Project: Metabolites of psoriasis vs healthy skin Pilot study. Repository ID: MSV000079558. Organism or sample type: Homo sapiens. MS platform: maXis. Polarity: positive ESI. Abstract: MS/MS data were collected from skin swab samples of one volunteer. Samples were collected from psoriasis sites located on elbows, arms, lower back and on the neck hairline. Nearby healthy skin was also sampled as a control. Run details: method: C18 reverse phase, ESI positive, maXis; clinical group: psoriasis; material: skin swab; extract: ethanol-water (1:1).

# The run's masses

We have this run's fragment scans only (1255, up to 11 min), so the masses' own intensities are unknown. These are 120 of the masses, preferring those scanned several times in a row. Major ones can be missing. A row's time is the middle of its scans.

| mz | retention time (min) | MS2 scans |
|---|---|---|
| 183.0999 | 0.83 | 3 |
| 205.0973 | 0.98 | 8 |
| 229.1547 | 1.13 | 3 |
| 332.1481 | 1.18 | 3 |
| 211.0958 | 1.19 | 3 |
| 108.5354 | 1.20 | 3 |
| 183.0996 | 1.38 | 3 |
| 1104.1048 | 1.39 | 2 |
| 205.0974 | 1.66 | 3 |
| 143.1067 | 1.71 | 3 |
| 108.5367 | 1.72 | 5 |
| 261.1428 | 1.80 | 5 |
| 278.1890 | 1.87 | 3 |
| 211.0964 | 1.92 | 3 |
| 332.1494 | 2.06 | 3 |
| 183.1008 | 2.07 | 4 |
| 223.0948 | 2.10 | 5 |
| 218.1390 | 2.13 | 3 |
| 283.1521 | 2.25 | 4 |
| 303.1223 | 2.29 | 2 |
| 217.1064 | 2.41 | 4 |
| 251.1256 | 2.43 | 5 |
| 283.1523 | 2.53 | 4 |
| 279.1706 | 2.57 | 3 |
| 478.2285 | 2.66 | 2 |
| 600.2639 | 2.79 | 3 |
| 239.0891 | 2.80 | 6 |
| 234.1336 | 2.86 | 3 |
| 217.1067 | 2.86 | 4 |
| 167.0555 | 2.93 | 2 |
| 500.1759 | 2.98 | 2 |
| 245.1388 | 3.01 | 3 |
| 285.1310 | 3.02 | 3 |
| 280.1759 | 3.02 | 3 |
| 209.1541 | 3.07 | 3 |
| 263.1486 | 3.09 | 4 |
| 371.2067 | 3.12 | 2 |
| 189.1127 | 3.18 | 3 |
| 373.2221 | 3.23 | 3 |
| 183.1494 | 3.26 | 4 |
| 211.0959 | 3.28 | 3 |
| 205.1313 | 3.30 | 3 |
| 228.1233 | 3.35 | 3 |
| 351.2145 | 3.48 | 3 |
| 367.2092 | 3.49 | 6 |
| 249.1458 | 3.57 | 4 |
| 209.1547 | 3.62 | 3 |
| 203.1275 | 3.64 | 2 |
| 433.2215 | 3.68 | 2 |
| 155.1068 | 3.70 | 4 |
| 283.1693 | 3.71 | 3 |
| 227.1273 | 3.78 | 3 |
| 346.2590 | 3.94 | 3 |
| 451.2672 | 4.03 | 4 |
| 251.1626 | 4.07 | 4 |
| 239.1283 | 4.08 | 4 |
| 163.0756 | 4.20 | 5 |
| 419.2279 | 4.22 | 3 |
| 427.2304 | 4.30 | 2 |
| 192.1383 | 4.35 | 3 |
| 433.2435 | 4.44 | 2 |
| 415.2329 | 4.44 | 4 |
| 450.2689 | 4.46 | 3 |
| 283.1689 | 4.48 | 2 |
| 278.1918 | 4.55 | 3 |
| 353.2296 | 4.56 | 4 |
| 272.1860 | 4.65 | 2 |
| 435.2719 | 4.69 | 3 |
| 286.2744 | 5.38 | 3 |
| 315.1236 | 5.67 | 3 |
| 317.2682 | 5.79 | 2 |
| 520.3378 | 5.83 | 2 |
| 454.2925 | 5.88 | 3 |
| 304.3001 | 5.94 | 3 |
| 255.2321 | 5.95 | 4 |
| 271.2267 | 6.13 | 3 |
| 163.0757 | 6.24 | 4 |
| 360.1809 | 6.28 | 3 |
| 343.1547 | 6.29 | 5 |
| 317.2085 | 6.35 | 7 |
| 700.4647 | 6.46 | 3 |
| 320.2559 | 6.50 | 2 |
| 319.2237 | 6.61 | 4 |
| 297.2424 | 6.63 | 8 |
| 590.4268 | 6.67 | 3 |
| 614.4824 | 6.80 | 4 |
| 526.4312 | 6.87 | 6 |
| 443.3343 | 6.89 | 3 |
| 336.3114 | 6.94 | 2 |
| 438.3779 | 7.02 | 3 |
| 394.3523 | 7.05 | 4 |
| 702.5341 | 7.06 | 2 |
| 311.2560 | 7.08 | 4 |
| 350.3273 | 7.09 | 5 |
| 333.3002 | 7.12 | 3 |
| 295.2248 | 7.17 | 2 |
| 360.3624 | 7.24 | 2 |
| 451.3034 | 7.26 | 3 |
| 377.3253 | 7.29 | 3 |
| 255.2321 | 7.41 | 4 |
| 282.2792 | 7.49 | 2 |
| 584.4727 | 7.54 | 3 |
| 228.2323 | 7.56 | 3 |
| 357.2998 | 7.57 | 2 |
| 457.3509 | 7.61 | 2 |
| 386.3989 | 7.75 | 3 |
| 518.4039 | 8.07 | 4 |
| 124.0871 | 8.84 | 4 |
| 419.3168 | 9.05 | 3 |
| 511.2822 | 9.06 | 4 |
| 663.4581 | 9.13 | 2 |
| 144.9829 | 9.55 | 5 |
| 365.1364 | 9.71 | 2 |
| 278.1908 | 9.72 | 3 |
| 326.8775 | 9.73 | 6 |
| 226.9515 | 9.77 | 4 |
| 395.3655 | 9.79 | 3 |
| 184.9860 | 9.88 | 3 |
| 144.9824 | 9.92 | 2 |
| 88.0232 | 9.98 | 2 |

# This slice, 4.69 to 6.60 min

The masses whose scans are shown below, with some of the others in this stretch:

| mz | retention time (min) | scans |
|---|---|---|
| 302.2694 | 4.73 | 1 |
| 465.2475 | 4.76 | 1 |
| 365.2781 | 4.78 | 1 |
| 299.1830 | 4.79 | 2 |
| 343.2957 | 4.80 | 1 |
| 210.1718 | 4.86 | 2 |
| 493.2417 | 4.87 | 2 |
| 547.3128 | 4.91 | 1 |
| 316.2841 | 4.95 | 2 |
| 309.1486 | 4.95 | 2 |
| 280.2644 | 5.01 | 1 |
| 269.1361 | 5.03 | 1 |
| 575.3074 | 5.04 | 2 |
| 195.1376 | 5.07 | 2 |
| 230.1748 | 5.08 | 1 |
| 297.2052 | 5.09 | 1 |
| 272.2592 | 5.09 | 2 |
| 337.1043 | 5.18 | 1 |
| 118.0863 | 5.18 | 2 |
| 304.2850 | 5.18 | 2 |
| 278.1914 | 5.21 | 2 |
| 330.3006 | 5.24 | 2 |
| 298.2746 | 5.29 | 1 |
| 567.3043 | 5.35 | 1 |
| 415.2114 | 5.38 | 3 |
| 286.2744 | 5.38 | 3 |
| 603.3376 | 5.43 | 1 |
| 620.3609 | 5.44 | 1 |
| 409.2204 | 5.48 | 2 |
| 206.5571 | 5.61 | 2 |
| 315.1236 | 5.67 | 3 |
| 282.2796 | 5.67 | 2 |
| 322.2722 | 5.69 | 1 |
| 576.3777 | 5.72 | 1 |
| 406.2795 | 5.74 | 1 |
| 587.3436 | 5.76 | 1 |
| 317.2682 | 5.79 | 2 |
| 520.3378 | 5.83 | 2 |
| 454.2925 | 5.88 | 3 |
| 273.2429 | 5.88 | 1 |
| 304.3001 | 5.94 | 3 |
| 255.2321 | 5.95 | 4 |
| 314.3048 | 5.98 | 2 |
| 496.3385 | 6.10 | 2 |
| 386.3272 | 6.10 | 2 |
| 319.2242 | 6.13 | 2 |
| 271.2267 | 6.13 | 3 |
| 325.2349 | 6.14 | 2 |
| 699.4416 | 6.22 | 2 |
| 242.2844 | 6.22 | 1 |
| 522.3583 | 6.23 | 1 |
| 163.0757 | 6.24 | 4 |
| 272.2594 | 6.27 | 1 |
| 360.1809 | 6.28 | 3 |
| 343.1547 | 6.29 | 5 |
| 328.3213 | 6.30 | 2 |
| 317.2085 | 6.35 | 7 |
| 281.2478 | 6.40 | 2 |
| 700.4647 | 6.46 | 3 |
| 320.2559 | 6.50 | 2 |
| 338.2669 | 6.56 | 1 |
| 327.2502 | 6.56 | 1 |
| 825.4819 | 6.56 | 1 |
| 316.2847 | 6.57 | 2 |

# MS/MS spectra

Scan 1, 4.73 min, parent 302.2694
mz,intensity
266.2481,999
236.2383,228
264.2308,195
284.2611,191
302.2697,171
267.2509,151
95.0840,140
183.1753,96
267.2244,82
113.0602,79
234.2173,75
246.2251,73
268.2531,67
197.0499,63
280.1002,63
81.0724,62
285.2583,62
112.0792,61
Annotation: Composition C17H36NO3+; not identified further.
Fragment ions: 302.2697: C17H36NO3+ (precursor) | 266.2481: C17H32NO+ | 183.1753: C12H23O+ | 113.0602: C6H9O2+
Possible structures for C17H35NO3 [M+H]+ (probability): 2-dodecyl-5-(hydroxymethyl)pyrrolidine-3,4-diol, CCCCCCCCCCCCC1NC(CO)C(O)C1O (10%) | 2-(hydroxymethyl)-6-undecylpiperidine-3,4-diol, CCCCCCCCCCCC1CC(O)C(O)C(CO)N1 (5%) | not listed (85%)

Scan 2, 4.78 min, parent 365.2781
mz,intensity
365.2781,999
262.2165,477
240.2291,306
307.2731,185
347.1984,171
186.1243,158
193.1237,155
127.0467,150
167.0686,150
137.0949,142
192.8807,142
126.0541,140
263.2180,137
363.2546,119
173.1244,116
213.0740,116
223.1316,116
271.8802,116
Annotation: [M+Na]+ of C19H38N2O3; a weak lead is Lauramidopropyl betaine, CCCCCCCCCCCC(=O)NCCC[N+](C)(C)CC(=O)[O-] or something close to it.

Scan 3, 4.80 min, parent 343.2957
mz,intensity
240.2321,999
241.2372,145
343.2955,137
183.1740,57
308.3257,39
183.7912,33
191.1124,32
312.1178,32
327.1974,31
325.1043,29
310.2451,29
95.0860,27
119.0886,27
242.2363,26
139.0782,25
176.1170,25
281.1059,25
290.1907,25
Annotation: Comes out with scan 2, and the two masses fit one molecule, C19H38N2O3, as [M+Na]+ there and [M+H]+ here. That would make the ion C19H39N2O3+.
Fragment ions: 343.2955: C19H39N2O3+ (precursor) | 240.2321: C15H30NO+ | 183.1740: C12H23O+

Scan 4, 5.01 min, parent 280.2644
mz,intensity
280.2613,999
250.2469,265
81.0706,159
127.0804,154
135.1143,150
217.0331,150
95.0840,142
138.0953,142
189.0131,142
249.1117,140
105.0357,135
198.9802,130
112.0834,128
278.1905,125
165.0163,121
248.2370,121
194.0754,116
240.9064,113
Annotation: Losses from the precursor: CH4O to 248.2370.

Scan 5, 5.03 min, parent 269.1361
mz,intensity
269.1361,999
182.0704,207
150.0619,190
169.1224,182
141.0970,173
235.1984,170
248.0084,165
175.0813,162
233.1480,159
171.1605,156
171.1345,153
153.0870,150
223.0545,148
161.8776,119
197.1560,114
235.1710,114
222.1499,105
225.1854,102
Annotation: Fragments with one fitting formula: 171.1605 C8H19N4+, 169.1224 C10H17O2+.

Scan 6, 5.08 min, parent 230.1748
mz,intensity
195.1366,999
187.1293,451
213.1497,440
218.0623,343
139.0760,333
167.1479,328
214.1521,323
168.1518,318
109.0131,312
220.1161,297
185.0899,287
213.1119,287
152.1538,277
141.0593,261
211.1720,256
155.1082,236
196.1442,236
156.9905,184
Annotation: Best ion formula, uncertain: C12H24NO3+. Much of the strong signal is not assigned to this ion.

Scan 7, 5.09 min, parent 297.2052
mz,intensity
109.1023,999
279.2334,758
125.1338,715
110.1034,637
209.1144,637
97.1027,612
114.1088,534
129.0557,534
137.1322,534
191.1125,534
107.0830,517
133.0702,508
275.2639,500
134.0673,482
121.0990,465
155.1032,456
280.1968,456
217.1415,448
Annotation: Best ion formula, uncertain: C15H30NaO4+. Another ion of the same compound would help confirm this.

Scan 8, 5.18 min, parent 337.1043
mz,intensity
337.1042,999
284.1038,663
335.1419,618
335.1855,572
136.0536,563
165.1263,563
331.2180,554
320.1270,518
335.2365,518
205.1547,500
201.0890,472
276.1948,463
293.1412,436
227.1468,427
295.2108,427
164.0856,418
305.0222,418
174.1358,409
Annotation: Best ion formula, uncertain: C18H18NaO5+. Another ion of the same compound would help confirm this. Much of the strong signal is not assigned to this ion.

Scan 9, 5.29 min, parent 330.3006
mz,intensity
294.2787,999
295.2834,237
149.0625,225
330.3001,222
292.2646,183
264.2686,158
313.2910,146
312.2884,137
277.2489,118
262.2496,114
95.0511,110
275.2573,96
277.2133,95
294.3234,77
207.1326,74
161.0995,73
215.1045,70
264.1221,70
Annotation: Composition C19H40NO3+; not identified further.
Fragment ions: 330.3001: C19H40NO3+ (precursor) | 312.2884: C19H38NO2+ | 294.2787: C19H36NO+ | 275.2573: C16H35O3+ | 264.2686: C18H34N+

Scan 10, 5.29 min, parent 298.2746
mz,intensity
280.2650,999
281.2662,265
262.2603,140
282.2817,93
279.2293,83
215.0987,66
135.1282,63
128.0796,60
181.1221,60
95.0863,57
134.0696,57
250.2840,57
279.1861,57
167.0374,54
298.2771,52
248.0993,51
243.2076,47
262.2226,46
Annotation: Composition C18H36NO2+; not identified further.

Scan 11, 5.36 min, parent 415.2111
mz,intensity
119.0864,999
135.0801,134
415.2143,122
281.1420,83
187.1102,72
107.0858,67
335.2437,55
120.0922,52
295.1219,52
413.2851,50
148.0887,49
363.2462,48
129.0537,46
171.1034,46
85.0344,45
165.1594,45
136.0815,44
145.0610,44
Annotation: Composition C24H31O6+; not identified further.
Fragment ions: 415.2143: C24H31O6+ (precursor) | 135.0801: C9H11O+ | 129.0537: C6H9O3+ | 119.0864: C9H11+ | 107.0858: C8H11+

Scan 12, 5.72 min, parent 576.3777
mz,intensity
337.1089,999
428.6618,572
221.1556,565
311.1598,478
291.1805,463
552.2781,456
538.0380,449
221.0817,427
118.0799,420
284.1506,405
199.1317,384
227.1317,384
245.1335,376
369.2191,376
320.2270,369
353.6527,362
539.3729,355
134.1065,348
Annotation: Best ion formula, uncertain: C26H58NO10S+. The call may need more than this one scan.

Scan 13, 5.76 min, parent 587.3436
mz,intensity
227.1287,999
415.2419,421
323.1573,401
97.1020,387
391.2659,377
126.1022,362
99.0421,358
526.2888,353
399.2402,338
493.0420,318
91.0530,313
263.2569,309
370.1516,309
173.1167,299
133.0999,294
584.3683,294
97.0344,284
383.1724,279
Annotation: Best ion formula, uncertain: C30H51O11+. The call may need more than this one scan. Much of the strong signal is not assigned to this ion.

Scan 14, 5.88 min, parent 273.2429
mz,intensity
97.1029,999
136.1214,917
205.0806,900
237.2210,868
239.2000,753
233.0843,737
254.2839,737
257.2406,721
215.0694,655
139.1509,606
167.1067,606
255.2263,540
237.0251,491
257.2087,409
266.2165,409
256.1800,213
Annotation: Ion C16H33O3+, likely [M+H]+ of C16H32O3; structure open. Much of the strong signal is not assigned to this ion.

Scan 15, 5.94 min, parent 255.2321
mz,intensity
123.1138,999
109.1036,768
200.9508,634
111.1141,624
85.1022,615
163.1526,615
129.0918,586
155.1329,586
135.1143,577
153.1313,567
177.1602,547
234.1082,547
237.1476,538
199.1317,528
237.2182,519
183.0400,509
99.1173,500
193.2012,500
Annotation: Composition C16H31O2+; not identified further. Much of the strong signal is not assigned to this ion.

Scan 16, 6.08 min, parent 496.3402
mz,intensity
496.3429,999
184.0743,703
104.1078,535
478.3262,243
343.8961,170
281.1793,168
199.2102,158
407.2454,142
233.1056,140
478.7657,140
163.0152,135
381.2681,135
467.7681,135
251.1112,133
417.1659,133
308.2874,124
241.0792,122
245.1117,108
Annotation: Level 3: LPC 16:0 | C24H50NO7P | [M+H]+.
Fragment ions: 496.3429: C24H51NO7P+ (precursor) | 184.0743: C5H15NO4P+ | 163.0152: C5H8O4P+ | 104.1078: C5H14NO+

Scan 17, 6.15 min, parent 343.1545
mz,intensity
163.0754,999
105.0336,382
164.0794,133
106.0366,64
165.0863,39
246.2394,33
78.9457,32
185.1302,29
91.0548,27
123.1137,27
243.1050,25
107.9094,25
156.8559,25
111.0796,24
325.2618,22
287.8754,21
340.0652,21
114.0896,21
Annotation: [M+H]+ of C20H22O5; a weak lead is Di(propylene glycol) dibenzoate, CC(COCC(C)OC(=O)c1ccccc1)OC(=O)c1ccccc1 or something close to it. A better scan would help confirm this.
Fragment ions: 163.0754: C10H11O2+ | 105.0336: C7H5O+
Possible structures for C20H22O5 [M+H]+ (probability): Di(propylene glycol) dibenzoate, CC(COCC(C)OC(=O)c1ccccc1)OC(=O)c1ccccc1 (39%) | 2-(2-benzoyloxypropoxy)propyl benzoate, CC(COC(=O)c1ccccc1)OCC(C)OC(=O)c1ccccc1 (6%) | 3-(3-benzoyloxypropoxy)propyl benzoate, O=C(OCCCOCCCOC(=O)c1ccccc1)c1ccccc1 (5%) | not listed (50%)

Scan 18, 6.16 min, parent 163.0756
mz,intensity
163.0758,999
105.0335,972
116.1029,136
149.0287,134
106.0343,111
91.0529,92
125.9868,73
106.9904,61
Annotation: Ion C10H11O2+, likely [M+H]+ of C10H10O2; structure open.
Fragment ions: 163.0758: C10H11O2+ (precursor) | 105.0335: C7H5O+
Possible structures for C10H10O2 [M+H]+ (probability): Allyl benzoate, C=CCOC(=O)c1ccccc1 (29%) | Benzoylacetone, CC(=O)CC(=O)c1ccccc1 (17%) | 6-(furan-2-yl)hex-5-yn-2-one, CC(=O)CCC#Cc1ccco1 (15%) | not listed (39%)

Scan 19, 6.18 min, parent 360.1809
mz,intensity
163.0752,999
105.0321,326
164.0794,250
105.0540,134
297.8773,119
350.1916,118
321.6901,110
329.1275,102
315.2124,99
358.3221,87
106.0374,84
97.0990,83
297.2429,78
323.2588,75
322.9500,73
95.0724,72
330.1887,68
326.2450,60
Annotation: Elutes with scan 17, and together they fit one molecule, C20H22O5, as [M+H]+ there and [M+NH4]+ here. The ion is then C20H26NO5+.
Fragment ions: 163.0752: C10H11O2+ | 105.0540: C4H9O3+

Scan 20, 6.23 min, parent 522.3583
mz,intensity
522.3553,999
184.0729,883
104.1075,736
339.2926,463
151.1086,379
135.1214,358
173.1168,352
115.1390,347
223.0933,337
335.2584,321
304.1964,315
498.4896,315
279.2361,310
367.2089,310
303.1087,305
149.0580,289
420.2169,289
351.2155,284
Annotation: lysophosphatidylcholine; LPC 18:1; C26H52NO7P; [M+H]+. Double-bond position and branching are not determined.
Fragment ions: 522.3553: C26H53NO7P+ (precursor) | 339.2926: C24H37N+• | 184.0729: C5H15NO4P+ | 173.1168: C9H17O3+ | 104.1075: C5H14NO+

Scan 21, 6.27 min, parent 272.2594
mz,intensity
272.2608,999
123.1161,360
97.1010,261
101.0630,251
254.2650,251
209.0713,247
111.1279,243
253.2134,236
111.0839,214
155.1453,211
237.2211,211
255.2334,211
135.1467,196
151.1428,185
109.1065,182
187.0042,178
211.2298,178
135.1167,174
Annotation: Losses from the precursor: NH3 to 255.2334, H2O + NH3 to 237.2211. Fragments with one fitting formula: 97.1010 C7H13+.

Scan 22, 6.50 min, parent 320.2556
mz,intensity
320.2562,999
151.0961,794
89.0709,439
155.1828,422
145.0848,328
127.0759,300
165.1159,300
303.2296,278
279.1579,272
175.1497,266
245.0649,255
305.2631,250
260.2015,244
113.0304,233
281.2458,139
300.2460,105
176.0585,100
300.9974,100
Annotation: Best ion formula, uncertain: C18H35NNaO2+. Another ion of the same compound would help confirm this.

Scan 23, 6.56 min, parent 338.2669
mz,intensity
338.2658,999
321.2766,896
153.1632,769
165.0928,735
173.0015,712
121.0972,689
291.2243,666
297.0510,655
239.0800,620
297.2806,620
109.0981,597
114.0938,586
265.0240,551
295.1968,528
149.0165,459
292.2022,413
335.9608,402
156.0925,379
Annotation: Composition C18H37NNaO3+; not identified further. Another ion of the same compound would help confirm this. Much of the strong signal is not assigned to this ion.

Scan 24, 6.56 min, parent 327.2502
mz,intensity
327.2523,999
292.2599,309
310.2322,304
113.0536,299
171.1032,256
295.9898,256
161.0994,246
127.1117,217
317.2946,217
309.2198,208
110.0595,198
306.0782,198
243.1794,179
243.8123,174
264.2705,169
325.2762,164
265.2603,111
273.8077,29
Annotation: Best ion formula, uncertain: C17H36NaO4+. Another ion of the same compound would help confirm this. Much of the strong signal is not assigned to this ion.

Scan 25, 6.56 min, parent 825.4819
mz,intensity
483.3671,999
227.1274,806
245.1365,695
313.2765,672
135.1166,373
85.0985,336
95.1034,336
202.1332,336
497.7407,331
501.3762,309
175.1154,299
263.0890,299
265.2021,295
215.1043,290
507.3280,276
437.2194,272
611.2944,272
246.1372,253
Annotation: Losses from the precursor: C12H20O10 to 501.3762. Fragments with one fitting formula: 135.1166 C10H15+.

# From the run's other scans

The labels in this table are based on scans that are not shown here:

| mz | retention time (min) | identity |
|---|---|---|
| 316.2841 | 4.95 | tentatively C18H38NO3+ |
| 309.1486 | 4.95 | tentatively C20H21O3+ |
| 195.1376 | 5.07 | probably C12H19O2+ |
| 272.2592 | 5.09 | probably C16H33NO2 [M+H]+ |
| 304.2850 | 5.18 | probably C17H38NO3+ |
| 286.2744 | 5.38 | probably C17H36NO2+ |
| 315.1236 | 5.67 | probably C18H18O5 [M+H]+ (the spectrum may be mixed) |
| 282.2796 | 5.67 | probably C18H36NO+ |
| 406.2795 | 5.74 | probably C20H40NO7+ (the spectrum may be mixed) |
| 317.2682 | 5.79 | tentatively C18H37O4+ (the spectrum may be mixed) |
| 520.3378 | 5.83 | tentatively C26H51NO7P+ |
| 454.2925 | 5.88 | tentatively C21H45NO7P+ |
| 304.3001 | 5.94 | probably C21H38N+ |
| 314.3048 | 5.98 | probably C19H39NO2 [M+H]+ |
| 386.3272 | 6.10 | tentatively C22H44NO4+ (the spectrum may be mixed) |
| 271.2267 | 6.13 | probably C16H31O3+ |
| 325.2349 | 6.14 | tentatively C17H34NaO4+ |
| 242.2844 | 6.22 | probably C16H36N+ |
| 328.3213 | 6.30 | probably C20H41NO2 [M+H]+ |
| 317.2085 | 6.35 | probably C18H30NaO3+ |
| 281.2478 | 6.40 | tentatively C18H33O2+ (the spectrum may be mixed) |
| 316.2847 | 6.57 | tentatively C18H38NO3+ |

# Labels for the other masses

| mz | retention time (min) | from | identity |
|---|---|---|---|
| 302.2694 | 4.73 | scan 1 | C17H36NO3+ |
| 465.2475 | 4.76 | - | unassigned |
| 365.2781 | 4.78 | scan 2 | tentatively Lauramidopropyl betaine or an isomer, C19H38N2O3 [M+Na]+, usually a lab contaminant |
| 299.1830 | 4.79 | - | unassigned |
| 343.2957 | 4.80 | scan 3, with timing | probably [M+H]+ of the molecule that gives 365.2781 (tentatively Lauramidopropyl betaine or an isomer), usually a lab contaminant |
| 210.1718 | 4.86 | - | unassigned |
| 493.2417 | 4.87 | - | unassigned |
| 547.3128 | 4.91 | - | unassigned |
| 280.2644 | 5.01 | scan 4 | unassigned |
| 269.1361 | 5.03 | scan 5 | unassigned |
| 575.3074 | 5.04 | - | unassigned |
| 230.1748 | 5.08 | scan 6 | tentatively C12H24NO3+ (the spectrum may be mixed) |
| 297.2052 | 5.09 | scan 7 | tentatively C15H30NaO4+ |
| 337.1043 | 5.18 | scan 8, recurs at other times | tentatively C18H18NaO5+ (the spectrum may be mixed) (perhaps background, or a peak's tail) |
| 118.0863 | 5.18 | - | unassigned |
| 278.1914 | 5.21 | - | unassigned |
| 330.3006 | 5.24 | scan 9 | C19H40NO3+ |
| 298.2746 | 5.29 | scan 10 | probably C18H36NO2+ |
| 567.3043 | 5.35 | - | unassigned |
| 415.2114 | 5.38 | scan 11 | C24H31O6+ |
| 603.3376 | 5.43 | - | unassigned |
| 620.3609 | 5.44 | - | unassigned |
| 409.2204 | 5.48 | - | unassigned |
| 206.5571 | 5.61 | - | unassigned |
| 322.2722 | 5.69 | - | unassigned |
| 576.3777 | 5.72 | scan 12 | tentatively C26H58NO10S+ |
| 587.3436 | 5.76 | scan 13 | tentatively C30H51O11+ (the spectrum may be mixed) |
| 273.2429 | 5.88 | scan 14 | probably C16H32O3 [M+H]+ (the spectrum may be mixed) |
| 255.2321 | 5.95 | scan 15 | probably C16H31O2+ (the spectrum may be mixed) |
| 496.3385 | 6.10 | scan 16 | LPC 16:0, C24H50NO7P [M+H]+ |
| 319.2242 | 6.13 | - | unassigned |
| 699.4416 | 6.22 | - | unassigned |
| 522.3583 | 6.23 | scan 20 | LPC 18:1, C26H52NO7P [M+H]+ |
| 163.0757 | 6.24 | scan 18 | probably C10H10O2 [M+H]+ |
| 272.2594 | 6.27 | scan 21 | unassigned |
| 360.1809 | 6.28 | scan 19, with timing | probably [M+NH4]+ of the molecule that gives 343.1547 (tentatively Di(propylene glycol) dibenzoate or an isomer), usually a lab contaminant |
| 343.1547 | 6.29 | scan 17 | tentatively Di(propylene glycol) dibenzoate or an isomer, C20H22O5 [M+H]+, usually a lab contaminant |
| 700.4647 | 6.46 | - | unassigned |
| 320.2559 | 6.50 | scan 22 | tentatively C18H35NNaO2+ |
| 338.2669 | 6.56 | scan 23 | probably C18H37NNaO3+ (the spectrum may be mixed) |
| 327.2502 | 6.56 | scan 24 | tentatively C17H36NaO4+ (the spectrum may be mixed) |
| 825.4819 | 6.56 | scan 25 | unassigned |

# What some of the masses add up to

- At 4.78 min, 2 masses probably come from one molecule, tentatively Lauramidopropyl betaine or an isomer (C19H38N2O3), usually a lab contaminant: 365.2781 [M+Na]+ and 343.2957 [M+H]+.
- At 6.29 min, 2 masses probably come from one molecule, tentatively Di(propylene glycol) dibenzoate or an isomer (C20H22O5), usually a lab contaminant: 343.1547 [M+H]+ and 360.1809 [M+NH4]+.